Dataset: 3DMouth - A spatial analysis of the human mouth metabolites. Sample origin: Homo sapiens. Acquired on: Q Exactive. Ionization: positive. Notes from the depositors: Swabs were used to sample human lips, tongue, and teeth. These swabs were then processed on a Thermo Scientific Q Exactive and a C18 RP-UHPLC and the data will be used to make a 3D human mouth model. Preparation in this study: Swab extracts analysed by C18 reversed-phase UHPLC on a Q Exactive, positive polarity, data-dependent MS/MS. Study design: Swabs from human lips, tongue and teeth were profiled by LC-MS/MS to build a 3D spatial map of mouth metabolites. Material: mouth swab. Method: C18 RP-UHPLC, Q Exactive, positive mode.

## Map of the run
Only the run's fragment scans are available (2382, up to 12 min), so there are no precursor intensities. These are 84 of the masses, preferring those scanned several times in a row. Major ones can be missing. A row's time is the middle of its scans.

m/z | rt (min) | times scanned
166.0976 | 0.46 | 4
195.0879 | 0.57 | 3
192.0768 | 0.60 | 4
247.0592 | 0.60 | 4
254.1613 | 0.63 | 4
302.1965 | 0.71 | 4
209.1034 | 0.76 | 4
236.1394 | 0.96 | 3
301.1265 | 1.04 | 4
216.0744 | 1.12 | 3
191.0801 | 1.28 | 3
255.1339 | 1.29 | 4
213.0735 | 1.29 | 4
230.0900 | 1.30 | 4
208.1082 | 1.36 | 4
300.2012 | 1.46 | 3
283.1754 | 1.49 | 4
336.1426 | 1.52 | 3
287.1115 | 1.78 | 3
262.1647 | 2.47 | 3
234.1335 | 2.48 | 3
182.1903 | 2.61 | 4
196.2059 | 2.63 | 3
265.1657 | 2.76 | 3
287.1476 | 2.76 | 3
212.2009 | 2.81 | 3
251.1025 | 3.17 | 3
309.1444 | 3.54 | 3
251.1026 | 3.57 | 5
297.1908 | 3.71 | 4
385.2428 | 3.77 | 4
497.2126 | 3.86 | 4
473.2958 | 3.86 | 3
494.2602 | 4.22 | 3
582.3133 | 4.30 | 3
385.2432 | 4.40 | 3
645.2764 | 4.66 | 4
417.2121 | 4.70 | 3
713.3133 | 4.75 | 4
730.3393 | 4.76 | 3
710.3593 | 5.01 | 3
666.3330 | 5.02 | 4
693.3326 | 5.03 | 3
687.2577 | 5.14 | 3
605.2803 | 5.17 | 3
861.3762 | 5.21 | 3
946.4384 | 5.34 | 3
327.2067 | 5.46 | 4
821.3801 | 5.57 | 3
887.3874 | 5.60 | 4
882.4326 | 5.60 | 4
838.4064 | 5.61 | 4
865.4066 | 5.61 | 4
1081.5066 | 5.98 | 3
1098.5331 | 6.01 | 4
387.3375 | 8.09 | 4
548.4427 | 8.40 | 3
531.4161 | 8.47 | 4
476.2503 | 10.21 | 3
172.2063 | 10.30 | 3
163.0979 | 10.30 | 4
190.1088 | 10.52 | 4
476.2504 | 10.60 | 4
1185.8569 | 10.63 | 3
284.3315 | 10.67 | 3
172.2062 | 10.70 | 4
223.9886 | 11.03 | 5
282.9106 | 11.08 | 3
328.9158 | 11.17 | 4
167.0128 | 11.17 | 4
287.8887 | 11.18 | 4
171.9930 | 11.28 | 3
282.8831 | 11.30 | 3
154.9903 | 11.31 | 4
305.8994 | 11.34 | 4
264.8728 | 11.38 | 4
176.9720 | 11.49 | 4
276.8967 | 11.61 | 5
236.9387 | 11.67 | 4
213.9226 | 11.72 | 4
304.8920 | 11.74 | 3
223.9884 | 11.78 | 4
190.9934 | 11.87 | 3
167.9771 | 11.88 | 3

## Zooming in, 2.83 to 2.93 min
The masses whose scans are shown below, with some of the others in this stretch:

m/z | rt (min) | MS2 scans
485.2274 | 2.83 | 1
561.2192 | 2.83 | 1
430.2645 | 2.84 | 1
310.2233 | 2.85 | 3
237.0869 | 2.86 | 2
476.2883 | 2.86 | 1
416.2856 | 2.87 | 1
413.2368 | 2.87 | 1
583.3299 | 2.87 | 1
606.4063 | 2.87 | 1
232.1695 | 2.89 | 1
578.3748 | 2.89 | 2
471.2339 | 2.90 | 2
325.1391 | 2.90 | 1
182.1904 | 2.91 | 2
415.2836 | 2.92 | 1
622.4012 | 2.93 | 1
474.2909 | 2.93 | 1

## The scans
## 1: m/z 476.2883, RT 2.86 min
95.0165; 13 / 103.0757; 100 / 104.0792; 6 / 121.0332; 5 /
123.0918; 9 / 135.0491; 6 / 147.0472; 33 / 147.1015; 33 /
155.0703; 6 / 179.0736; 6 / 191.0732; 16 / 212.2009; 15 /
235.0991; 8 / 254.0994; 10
Best ion formula, uncertain: C20H46NO9S+.
Assigned peaks: 212.2009 C13H26NO+ | 191.0732 C8H15O3S+ | 179.0736 C7H15O3S+ | 147.1015 C7H15O3+ | 147.0472 C6H11O2S+ | 135.0491 C5H11O2S+ | 121.0332 C4H9O2S+ | 103.0757 C5H11O2+ | 95.0165 C2H7O2S+

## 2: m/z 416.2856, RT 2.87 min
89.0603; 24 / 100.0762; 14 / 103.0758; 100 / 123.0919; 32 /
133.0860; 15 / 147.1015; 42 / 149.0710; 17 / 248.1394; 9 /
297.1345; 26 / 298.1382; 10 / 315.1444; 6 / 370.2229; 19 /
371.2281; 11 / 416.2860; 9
[M+NH4]+ of C18H38O9; a weak lead is COCCOCCOCCOCCOCCOCCOCCOCCOC or something close to it.
Ranked candidates for C18H38O9 [M+NH4]+: 0.36 COCCOCCOCCOCCOCCOCCOCCOCCOC | 0.64 none of these
Assigned peaks: 416.2860 precursor | 371.2281 C16H35O9+ (loss of C2H7N) | 147.1015 C7H15O3+ | 103.0758 C5H11O2+ | 89.0603 C4H9O2+

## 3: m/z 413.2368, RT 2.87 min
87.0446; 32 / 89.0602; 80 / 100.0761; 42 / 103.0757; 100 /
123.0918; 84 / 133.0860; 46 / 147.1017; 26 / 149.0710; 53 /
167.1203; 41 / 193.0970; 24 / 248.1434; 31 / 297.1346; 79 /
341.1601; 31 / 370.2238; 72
Best ion formula, uncertain: C18H37O10+. This ion alone may not settle the call.
Assigned peaks: 297.1346 C15H21O6+ | 147.1017 C7H15O3+ | 103.0757 C5H11O2+ | 89.0602 C4H9O2+ | 87.0446 C4H7O2+

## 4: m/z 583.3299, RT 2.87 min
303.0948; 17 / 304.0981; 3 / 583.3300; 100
Tentatively COCCOCCOCCOCCOCCOCCOCCOCCOCCOCCOCCOCCO (C25H52O13, [M+Na]+). Class: Organooxygen compounds. This ion alone may not settle the call.
Assigned peaks: 583.3300 precursor | 303.0948 C9H19O11+

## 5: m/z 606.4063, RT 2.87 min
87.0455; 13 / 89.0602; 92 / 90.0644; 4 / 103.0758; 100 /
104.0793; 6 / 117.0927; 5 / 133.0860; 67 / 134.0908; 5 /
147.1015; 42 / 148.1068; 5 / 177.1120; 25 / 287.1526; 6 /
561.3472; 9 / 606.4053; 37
Ion C27H60NO13+, likely [M+NH4]+ of C27H56O13; structure open. Class: Organooxygen compounds.
Ranked candidates for C27H56O13 [M+NH4]+: 0.40 CCOCCOCCOCCOCCOCCOCCOCCOCCOCCOCCOCCOCCOC | 0.06 CCCOCCOCCOCCOCCOCCOCCOCCOCCOCCOCCOCCOCCO | 0.54 none of these
Assigned peaks: 606.4053 precursor | 561.3472 C25H53O13+ (loss of C2H7N) | 177.1120 C8H17O4+ | 147.1015 C7H15O3+ | 117.0927 C6H13O2+ | 103.0758 C5H11O2+ | 89.0602 C4H9O2+ | 87.0455 C4H7O2+

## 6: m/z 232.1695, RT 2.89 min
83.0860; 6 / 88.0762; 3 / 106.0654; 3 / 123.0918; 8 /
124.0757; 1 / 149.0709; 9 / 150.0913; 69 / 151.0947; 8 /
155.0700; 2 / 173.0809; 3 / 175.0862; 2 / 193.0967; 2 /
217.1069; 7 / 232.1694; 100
Ion C15H22NO+, likely [M+H]+ of C15H21NO; structure open.
Assigned peaks: 232.1694 precursor | 150.0913 C9H12NO+ (loss of C6H10) | 106.0654 C7H8N+ | 88.0762 C4H10NO+ | 83.0860 C6H11+

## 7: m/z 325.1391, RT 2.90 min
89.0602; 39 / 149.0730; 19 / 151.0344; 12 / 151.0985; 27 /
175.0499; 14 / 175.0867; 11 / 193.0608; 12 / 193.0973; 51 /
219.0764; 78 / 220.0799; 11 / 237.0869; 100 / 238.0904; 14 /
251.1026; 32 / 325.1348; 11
Mass differences fit C5H8O4 to 193.0973. Fragments with one fitting formula: 89.0602 C4H9O2+. Often a marker: 89.0602 (polyethylene glycol unit); isomers are possible. Formula candidates: C15H21N2O6+, score 0.32. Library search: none.

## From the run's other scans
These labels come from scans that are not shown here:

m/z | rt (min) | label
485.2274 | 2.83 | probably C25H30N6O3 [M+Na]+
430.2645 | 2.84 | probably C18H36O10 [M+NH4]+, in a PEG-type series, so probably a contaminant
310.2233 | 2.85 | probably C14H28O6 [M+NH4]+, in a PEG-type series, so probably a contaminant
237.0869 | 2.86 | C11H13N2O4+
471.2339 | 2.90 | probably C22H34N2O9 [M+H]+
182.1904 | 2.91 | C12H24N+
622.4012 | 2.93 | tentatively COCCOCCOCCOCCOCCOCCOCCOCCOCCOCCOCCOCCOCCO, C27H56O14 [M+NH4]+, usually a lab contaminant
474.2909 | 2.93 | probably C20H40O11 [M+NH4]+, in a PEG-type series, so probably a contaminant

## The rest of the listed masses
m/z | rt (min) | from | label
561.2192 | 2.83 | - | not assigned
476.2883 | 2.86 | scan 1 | tentatively C20H46NO9S+
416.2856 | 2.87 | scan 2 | tentatively COCCOCCOCCOCCOCCOCCOCCOCCOC or an isomer, C18H38O9 [M+NH4]+, usually a lab contaminant
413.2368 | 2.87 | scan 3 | tentatively C18H37O10+
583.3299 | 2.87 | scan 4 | tentatively COCCOCCOCCOCCOCCOCCOCCOCCOCCOCCOCCOCCO, C25H52O13 [M+Na]+, usually a lab contaminant
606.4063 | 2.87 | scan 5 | probably C27H56O13 [M+NH4]+
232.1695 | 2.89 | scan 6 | probably C15H21NO [M+H]+
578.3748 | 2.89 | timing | probably [M+NH4]+ of the molecule that gives 583.3299 (tentatively COCCOCCOCCOCCOCCOCCOCCOCCOCCOCCOCCOCCO), usually a lab contaminant
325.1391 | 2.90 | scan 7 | not assigned
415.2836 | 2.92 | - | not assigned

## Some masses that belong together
- At 2.87 min, 2 masses probably come from one molecule, tentatively COCCOCCOCCOCCOCCOCCOCCOCCOCCOCCOCCOCCO (C25H52O13), usually a lab contaminant: 583.3299 [M+Na]+ and 578.3748 [M+NH4]+.